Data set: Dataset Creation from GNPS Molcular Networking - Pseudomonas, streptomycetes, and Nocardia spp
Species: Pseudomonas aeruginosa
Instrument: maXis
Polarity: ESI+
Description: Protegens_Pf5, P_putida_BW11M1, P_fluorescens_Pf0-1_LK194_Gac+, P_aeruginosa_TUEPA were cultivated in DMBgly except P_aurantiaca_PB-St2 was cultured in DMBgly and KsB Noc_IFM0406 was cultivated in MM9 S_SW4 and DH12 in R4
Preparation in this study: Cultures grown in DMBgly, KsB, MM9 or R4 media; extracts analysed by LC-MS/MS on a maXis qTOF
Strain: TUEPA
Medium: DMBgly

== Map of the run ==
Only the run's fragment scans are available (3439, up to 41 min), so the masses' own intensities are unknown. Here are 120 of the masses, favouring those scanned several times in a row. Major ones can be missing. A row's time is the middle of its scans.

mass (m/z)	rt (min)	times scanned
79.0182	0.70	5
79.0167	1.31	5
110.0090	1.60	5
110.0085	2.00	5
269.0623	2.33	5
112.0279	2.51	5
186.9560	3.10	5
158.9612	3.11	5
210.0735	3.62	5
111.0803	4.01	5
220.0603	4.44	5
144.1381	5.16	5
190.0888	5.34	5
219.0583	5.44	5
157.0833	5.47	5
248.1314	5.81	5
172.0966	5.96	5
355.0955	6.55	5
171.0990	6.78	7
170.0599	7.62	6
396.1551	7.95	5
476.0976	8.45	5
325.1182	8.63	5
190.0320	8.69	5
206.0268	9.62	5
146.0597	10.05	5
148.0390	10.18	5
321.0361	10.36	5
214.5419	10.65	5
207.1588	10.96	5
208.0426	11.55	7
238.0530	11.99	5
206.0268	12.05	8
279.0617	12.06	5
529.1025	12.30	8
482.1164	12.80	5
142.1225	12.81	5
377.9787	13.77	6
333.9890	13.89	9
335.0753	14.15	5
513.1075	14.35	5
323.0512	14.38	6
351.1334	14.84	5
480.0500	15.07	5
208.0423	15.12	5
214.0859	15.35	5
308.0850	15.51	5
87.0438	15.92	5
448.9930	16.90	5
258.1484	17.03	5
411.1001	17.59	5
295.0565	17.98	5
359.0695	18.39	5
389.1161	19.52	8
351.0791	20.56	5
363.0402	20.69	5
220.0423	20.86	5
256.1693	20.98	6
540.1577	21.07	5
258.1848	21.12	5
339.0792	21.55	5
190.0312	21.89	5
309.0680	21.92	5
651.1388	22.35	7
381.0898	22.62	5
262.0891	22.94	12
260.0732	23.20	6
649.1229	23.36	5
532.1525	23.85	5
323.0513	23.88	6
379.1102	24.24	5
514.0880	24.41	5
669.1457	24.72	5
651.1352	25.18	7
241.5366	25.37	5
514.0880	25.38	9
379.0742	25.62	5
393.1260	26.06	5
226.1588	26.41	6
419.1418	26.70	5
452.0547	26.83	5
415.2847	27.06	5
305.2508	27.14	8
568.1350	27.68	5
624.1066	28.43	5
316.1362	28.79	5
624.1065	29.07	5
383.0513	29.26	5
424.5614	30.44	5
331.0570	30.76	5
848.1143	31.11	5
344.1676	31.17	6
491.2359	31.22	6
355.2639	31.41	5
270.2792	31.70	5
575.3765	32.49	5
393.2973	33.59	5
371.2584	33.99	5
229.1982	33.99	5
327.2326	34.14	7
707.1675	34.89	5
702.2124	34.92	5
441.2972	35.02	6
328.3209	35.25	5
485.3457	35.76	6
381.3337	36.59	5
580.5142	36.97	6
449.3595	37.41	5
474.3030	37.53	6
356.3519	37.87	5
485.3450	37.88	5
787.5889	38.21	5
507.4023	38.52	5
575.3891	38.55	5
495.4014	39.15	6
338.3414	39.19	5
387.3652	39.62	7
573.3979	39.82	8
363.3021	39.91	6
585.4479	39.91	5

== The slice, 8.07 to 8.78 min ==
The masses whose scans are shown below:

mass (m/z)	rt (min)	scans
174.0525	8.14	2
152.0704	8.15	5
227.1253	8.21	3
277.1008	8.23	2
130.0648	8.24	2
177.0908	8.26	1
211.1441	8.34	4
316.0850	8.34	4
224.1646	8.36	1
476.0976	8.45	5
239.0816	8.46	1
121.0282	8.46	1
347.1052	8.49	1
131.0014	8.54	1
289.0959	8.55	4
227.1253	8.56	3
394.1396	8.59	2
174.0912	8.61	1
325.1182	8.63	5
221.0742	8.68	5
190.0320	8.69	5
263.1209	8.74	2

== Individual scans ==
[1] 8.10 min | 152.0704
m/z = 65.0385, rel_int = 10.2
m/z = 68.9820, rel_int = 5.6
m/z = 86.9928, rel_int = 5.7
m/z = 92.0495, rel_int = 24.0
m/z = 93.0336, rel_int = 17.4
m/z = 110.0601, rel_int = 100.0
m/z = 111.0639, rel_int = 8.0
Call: C8H10NO2+; most likely C8H9NO2 as [M+H]+. No structure assigned.
Peak formulas, by exact mass:
110.0601: C6H8NO+
93.0336: C6H5O+
92.0495: C6H6N+
65.0385: C5H5+
Structure candidates for C8H9NO2 [M+H]+, most likely first:
Acetaminophen, CC(=O)Nc1ccc(O)cc1, p=0.42
2-Acetamidophenol, CC(=O)Nc1ccccc1O, p=0.18
something else, p=0.40

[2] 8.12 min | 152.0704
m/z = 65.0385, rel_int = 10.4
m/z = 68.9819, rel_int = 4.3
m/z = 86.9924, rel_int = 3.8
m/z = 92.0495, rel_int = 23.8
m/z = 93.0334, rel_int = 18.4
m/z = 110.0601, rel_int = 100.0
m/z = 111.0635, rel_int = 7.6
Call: C8H10NO2+; most likely C8H9NO2 as [M+H]+. No structure assigned.
Peak formulas, by exact mass:
110.0601: C6H8NO+
93.0334: C6H5O+
92.0495: C6H6N+
65.0385: C5H5+
Structure candidates for C8H9NO2 [M+H]+, most likely first:
Acetaminophen, CC(=O)Nc1ccc(O)cc1, p=0.43
2-Acetamidophenol, CC(=O)Nc1ccccc1O, p=0.18
something else, p=0.39

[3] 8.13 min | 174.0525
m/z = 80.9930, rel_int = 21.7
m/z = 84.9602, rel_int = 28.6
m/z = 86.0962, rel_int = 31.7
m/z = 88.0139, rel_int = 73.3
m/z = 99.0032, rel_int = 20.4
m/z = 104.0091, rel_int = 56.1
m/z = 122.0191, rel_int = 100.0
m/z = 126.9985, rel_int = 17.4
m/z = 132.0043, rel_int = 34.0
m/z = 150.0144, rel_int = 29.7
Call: Appears at about the same time as scan 1, and together they fit one molecule, C8H9NO2, as [M+H]+ there and [M+Na]+ here. So this ion is probably C8H9NNaO2+.

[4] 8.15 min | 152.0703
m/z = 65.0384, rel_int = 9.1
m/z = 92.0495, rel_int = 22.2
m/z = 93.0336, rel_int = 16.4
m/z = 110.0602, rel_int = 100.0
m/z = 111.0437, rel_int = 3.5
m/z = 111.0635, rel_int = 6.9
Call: C8H10NO2+; most likely C8H9NO2 as [M+H]+. No structure assigned.
Peak formulas, by exact mass:
110.0602: C6H8NO+
93.0336: C6H5O+
92.0495: C6H6N+
65.0384: C5H5+
Structure candidates for C8H9NO2 [M+H]+, most likely first:
Acetaminophen, CC(=O)Nc1ccc(O)cc1, p=0.43
2-Acetamidophenol, CC(=O)Nc1ccccc1O, p=0.18
something else, p=0.39

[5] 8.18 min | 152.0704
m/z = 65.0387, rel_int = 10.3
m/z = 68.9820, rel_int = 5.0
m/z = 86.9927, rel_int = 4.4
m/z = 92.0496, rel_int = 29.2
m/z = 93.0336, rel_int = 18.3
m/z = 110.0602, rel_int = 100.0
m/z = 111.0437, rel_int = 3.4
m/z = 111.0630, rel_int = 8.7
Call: C8H10NO2+; most likely C8H9NO2 as [M+H]+. No structure assigned.
Peak formulas, by exact mass:
110.0602: C6H8NO+
93.0336: C6H5O+
92.0496: C6H6N+
65.0387: C5H5+
Structure candidates for C8H9NO2 [M+H]+, most likely first:
Acetaminophen, CC(=O)Nc1ccc(O)cc1, p=0.42
2-Acetamidophenol, CC(=O)Nc1ccccc1O, p=0.18
something else, p=0.40

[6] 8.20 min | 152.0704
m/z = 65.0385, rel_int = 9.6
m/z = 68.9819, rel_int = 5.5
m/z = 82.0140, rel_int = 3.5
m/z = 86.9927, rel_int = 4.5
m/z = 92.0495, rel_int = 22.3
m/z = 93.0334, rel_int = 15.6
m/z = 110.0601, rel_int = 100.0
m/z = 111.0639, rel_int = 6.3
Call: C8H10NO2+; most likely C8H9NO2 as [M+H]+. No structure assigned.
Peak formulas, by exact mass:
110.0601: C6H8NO+
93.0334: C6H5O+
92.0495: C6H6N+
65.0385: C5H5+
Structure candidates for C8H9NO2 [M+H]+, most likely first:
Acetaminophen, CC(=O)Nc1ccc(O)cc1, p=0.42
2-Acetamidophenol, CC(=O)Nc1ccccc1O, p=0.18
something else, p=0.40

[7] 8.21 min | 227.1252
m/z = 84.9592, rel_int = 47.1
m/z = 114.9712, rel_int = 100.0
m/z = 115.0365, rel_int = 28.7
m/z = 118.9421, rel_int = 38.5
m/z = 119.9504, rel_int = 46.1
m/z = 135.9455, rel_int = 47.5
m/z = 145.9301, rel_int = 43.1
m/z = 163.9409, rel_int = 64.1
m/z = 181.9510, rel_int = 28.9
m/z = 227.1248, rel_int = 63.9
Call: Best ion formula, uncertain: C10H20NaO4+. The call may need more than this one scan. Much of the strong signal is not assigned to this ion.

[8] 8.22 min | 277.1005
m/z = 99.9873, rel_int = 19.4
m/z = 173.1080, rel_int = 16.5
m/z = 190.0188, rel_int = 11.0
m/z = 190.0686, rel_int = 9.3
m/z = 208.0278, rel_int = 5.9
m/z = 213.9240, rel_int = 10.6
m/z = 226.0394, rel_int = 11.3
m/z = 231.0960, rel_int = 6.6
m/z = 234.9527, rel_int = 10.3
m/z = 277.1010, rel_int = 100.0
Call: Precursor loses CH2O2 to 231.0960. By mass alone: 173.1080 C11H13N2+. Formula: undetermined. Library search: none.

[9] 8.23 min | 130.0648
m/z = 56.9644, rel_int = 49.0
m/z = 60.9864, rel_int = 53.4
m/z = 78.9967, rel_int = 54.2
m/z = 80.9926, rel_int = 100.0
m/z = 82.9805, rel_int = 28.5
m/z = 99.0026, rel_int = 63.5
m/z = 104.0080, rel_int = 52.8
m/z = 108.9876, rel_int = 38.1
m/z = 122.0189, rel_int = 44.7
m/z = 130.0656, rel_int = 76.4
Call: Best ion formula, uncertain: C9H8N+. The call may need more than this one scan. Much of the strong signal is not assigned to this ion.

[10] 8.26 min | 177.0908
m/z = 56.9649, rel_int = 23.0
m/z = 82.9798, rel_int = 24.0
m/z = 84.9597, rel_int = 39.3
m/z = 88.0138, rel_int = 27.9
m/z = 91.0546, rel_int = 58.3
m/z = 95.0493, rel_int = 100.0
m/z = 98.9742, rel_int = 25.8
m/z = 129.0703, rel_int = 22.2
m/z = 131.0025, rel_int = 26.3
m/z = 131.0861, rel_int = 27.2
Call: Ion formula C11H13O2+; adduct and structure open. Much of the strong signal is not assigned to this ion.

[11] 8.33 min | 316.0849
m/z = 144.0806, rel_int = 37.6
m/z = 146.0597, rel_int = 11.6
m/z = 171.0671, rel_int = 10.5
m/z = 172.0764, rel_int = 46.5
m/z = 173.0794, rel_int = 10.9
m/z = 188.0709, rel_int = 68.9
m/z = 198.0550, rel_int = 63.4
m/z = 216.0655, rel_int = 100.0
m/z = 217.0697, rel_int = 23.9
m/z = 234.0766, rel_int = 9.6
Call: By mass alone: 144.0806 C10H10N+. Tentative formulas, best first: C13H18NO6S+ 0.14. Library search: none.

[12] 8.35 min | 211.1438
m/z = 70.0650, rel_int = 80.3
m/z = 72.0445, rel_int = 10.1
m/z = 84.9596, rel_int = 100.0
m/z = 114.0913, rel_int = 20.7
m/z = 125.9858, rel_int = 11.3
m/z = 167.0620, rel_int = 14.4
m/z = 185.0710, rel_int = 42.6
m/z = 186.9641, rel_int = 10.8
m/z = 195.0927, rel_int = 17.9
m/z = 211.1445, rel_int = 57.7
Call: Ion formula C11H19N2O2+; adduct and structure open. Much of the strong signal is not assigned to this ion.

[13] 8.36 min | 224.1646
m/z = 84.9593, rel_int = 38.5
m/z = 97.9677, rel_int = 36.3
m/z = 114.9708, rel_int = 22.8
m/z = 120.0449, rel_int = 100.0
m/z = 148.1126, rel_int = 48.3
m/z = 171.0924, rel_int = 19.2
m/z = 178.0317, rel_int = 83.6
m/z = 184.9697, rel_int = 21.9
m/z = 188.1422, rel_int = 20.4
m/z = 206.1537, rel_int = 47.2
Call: Ion formula C13H22NO2+; adduct and structure open. Much of the strong signal is not assigned to this ion.

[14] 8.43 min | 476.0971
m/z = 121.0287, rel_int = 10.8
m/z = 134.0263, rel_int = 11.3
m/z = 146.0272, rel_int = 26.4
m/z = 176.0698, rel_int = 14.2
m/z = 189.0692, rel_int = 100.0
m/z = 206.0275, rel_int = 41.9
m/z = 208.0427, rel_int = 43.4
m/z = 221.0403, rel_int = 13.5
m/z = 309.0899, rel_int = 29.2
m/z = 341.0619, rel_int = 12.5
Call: C18H26N3O6S3+; most likely C18H25N3O6S3 as [M+H]+. No structure assigned.
Peak formulas, by exact mass:
341.0619: C14H17N2O4S2+
309.0899: C14H17N2O4S+
208.0427: C10H10NO2S+
206.0275: C10H8NO2S+
176.0698: C10H10NO2+
146.0272: C5H8NO2S+
134.0263: C4H8NO2S+
121.0287: C7H5O2+

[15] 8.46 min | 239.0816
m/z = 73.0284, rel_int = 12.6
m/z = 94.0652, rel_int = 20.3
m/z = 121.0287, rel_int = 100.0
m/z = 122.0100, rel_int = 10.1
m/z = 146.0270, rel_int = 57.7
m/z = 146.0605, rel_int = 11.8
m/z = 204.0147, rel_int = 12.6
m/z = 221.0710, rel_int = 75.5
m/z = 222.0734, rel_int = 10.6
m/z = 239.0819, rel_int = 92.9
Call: C14H11N2O2+; most likely C14H10N2O2 as [M+H]+. No structure assigned.
Peak formulas, by exact mass:
239.0819: C14H11N2O2+ precursor
221.0710: C14H9N2O+
146.0605: C9H8NO+
121.0287: C7H5O2+
73.0284: C3H5O2+

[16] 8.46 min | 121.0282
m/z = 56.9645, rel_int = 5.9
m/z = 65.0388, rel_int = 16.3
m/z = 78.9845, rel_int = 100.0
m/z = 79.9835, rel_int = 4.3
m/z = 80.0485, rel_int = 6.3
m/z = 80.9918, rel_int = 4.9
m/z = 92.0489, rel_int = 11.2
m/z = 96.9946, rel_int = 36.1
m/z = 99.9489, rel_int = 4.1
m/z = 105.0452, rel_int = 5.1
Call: Best ion formula, uncertain: C7H5O2+. Much of the strong signal is not assigned to this ion.

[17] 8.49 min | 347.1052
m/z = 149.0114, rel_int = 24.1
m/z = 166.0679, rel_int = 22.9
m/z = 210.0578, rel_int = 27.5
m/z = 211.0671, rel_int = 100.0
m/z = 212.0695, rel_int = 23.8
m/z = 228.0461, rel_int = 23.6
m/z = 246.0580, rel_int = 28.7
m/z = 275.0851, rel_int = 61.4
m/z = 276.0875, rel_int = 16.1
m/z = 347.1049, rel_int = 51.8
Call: Best ion formula, uncertain: C17H19N2O4S+.
Peak formulas, by exact mass:
347.1049: C17H19N2O4S+ precursor
275.0851: C14H15N2O2S+
246.0580: C13H12NO2S+
228.0461: C10H12O4S+•
211.0671: C10H13NO2S+•
210.0578: C10H12NO2S+
166.0679: C9H12NS+

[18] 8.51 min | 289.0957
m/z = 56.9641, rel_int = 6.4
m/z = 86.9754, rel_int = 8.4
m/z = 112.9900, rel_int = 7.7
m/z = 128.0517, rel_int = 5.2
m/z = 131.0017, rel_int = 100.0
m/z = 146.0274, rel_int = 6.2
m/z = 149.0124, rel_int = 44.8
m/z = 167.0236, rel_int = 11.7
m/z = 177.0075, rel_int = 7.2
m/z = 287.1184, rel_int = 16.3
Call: Likely calcium adduct ion: CaC12H20NO3Na+.

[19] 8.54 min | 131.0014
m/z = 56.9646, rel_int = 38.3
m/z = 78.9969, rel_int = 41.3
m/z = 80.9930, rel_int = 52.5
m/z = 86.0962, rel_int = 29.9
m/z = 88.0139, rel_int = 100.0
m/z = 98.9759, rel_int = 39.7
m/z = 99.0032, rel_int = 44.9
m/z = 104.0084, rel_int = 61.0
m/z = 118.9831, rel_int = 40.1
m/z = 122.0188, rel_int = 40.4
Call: Precursor loses CH4O to 98.9759. Formula: undetermined. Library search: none.

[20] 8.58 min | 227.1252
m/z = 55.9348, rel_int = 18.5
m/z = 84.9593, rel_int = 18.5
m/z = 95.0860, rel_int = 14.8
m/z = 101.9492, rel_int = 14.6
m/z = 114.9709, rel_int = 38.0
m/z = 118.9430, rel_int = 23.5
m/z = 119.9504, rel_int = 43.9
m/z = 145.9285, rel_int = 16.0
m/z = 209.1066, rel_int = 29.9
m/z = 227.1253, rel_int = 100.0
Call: Best ion formula, uncertain: C10H20NaO4+. The call may need more than this one scan. Much of the strong signal is not assigned to this ion.

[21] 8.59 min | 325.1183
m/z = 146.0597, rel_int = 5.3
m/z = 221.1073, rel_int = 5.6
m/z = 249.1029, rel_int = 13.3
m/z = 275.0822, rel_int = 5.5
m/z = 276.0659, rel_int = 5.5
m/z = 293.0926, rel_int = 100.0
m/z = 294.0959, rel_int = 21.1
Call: C18H17N2O4+; most likely C18H16N2O4 as [M+H]+. No structure assigned.
Peak formulas, by exact mass:
293.0926: C17H13N2O3+
276.0659: C17H10NO3+
275.0822: C17H11N2O2+
249.1029: C16H13N2O+
221.1073: C15H13N2+
146.0597: C9H8NO+

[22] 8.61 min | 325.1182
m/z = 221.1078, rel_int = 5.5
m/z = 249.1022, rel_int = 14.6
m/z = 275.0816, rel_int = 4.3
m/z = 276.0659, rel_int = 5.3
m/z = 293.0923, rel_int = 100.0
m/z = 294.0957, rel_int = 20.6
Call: C18H17N2O4+; most likely C18H16N2O4 as [M+H]+. No structure assigned.
Peak formulas, by exact mass:
293.0923: C17H13N2O3+
276.0659: C17H10NO3+
275.0816: C17H11N2O2+
249.1022: C16H13N2O+
221.1078: C15H13N2+

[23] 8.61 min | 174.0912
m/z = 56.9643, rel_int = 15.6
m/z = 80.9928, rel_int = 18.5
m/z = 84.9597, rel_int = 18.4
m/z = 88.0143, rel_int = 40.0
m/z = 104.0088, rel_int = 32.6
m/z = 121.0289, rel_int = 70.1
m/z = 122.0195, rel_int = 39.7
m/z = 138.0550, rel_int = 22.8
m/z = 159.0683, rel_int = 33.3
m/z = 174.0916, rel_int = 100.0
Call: Best ion formula, uncertain: C11H12NO+. Much of the strong signal is not assigned to this ion.

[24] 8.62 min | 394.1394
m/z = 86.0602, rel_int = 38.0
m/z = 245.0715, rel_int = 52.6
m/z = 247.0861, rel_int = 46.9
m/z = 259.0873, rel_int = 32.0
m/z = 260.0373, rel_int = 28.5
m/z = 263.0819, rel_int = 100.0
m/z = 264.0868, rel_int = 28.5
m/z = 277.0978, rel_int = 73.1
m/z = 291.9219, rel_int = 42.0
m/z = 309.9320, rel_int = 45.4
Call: C21H20N3O5+; most likely C21H19N3O5 as [M+H]+. No structure assigned.
Peak formulas, by exact mass:
277.0978: C17H13N2O2+
263.0819: C16H11N2O2+
259.0873: C17H11N2O+
247.0861: C16H11N2O+
245.0715: C16H9N2O+
86.0602: C4H8NO+

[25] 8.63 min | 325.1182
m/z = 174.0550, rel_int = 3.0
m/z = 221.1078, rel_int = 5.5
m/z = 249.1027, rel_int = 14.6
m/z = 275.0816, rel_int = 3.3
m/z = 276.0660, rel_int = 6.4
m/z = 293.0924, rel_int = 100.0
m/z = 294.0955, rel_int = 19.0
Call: C18H17N2O4+; most likely C18H16N2O4 as [M+H]+. No structure assigned.
Peak formulas, by exact mass:
293.0924: C17H13N2O3+
276.0660: C17H10NO3+
249.1027: C16H13N2O+
221.1078: C15H13N2+

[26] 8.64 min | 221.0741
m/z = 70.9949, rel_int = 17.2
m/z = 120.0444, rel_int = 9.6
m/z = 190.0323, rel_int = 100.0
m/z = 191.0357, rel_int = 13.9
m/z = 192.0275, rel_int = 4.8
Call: Tentatively 4-[4-(methylaminomethyl)-1,3-thiazol-2-yl]phenol, CNCc1csc(-c2ccc(O)cc2)n1 or a related isomer (C11H12N2OS, [M+H]+).
Peak formulas, by exact mass:
120.0444: C7H6NO+
70.9949: C3H3S+
Structure candidates for C11H12N2OS [M+H]+, most likely first:
4-[4-(methylaminomethyl)-1,3-thiazol-2-yl]phenol, CNCc1csc(-c2ccc(O)cc2)n1, p=0.36
something else, p=0.64

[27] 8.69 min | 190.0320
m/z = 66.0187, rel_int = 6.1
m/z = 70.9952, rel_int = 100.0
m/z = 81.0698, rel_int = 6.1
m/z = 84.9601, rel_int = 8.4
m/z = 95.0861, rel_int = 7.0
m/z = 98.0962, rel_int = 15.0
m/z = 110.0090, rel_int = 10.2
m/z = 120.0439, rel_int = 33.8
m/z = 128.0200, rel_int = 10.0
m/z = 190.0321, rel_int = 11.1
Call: Best ion formula, uncertain: C10H8NOS+. Possibly formed in the source.
Peak formulas, by exact mass:
120.0439: C7H6NO+
70.9952: C3H3S+

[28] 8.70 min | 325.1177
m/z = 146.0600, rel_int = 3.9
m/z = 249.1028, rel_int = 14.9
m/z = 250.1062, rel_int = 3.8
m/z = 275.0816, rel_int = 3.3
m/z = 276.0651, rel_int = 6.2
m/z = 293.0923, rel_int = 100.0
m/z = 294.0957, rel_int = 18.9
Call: C18H17N2O4+; most likely C18H16N2O4 as [M+H]+. No structure assigned.
Peak formulas, by exact mass:
293.0923: C17H13N2O3+
276.0651: C17H10NO3+
249.1028: C16H13N2O+

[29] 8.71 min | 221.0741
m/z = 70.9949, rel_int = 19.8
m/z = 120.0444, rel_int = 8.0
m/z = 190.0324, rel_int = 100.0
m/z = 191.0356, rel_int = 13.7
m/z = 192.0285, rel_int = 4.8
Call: Tentatively 4-[4-(methylaminomethyl)-1,3-thiazol-2-yl]phenol, CNCc1csc(-c2ccc(O)cc2)n1 or a related isomer (C11H12N2OS, [M+H]+).
Peak formulas, by exact mass:
120.0444: C7H6NO+
70.9949: C3H3S+
Structure candidates for C11H12N2OS [M+H]+, most likely first:
4-[4-(methylaminomethyl)-1,3-thiazol-2-yl]phenol, CNCc1csc(-c2ccc(O)cc2)n1, p=0.36
something else, p=0.64

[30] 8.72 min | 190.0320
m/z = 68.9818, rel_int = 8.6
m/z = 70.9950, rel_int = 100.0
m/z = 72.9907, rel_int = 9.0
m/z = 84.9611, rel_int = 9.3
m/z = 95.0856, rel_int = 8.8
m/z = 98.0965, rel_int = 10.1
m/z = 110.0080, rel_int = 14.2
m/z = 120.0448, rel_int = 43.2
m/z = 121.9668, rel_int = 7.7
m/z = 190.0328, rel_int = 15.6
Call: Best ion formula, uncertain: C10H8NOS+. Possibly formed in the source.
Peak formulas, by exact mass:
120.0448: C7H6NO+
70.9950: C3H3S+

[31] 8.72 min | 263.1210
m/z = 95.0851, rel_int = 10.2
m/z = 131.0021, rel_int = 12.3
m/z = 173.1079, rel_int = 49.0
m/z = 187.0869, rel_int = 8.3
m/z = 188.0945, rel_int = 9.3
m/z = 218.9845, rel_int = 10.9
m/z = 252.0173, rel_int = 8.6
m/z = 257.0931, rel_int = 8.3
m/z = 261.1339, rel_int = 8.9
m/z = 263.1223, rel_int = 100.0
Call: By mass alone: 173.1079 C11H13N2+, 95.0851 C7H11+. Tentative formulas, best first: C14H19N2OS+ 0.35. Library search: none.

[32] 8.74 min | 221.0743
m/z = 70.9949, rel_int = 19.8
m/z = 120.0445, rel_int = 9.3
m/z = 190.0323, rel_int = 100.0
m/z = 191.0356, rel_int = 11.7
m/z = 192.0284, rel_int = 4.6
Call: Tentatively 4-[4-(methylaminomethyl)-1,3-thiazol-2-yl]phenol, CNCc1csc(-c2ccc(O)cc2)n1 or a related isomer (C11H12N2OS, [M+H]+).
Peak formulas, by exact mass:
120.0445: C7H6NO+
70.9949: C3H3S+
Structure candidates for C11H12N2OS [M+H]+, most likely first:
4-[4-(methylaminomethyl)-1,3-thiazol-2-yl]phenol, CNCc1csc(-c2ccc(O)cc2)n1, p=0.36
something else, p=0.64

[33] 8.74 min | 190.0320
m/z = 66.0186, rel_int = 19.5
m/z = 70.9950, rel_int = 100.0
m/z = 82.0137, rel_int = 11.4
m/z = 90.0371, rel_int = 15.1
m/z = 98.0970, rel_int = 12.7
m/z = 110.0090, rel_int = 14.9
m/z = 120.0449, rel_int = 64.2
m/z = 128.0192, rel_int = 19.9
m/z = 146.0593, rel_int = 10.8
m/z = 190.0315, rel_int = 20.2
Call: Best ion formula, uncertain: C10H8NOS+. Possibly formed in the source.
Peak formulas, by exact mass:
146.0593: C9H8NO+
120.0449: C7H6NO+
70.9950: C3H3S+

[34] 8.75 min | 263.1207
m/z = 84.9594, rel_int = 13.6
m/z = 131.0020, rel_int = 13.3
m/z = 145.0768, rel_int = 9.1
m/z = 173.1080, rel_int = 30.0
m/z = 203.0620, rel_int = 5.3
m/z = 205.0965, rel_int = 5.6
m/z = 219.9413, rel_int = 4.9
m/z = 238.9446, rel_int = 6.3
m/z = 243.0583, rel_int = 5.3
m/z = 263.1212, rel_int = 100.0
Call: By mass alone: 173.1080 C11H13N2+, 145.0768 C9H9N2+. Formula: undetermined. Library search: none.

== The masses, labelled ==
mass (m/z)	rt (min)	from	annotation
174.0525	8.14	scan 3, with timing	probably [M+Na]+ of the molecule that gives 152.0704 (C8H9NO2)
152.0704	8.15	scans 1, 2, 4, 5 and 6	probably C8H9NO2 [M+H]+
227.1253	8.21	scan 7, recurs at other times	tentatively C10H20NaO4+ (the spectrum may be mixed) (perhaps background, or a peak's tail)
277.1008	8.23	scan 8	unknown
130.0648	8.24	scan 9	tentatively C9H8N+ (the spectrum may be mixed)
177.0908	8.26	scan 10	probably C11H13O2+ (the spectrum may be mixed)
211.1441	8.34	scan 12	probably C11H19N2O2+ (the spectrum may be mixed)
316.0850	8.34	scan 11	unknown
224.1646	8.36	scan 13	probably C13H22NO2+ (the spectrum may be mixed)
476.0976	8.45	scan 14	probably C18H25N3O6S3 [M+H]+
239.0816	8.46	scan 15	probably C14H10N2O2 [M+H]+
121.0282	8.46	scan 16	tentatively C7H5O2+ (the spectrum may be mixed)
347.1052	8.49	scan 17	tentatively C17H19N2O4S+
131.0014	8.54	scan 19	unknown
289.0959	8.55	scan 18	probably a calcium adduct ion
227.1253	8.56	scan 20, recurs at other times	tentatively C10H20NaO4+ (the spectrum may be mixed) (perhaps background, or a peak's tail)
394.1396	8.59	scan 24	probably C21H19N3O5 [M+H]+
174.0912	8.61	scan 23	tentatively C11H12NO+ (the spectrum may be mixed)
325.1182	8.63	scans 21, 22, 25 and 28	probably C18H16N2O4 [M+H]+
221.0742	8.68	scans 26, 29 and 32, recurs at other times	tentatively 4-[4-(methylaminomethyl)-1,3-thiazol-2-yl]phenol or an isomer, C11H12N2OS [M+H]+ (perhaps background, or a peak's tail)
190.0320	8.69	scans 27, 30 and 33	tentatively C10H8NOS+
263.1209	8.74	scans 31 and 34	unknown

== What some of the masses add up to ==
- At 8.15 min, 2 masses probably come from one molecule, C8H9NO2: 152.0704 [M+H]+ and 174.0525 [M+Na]+.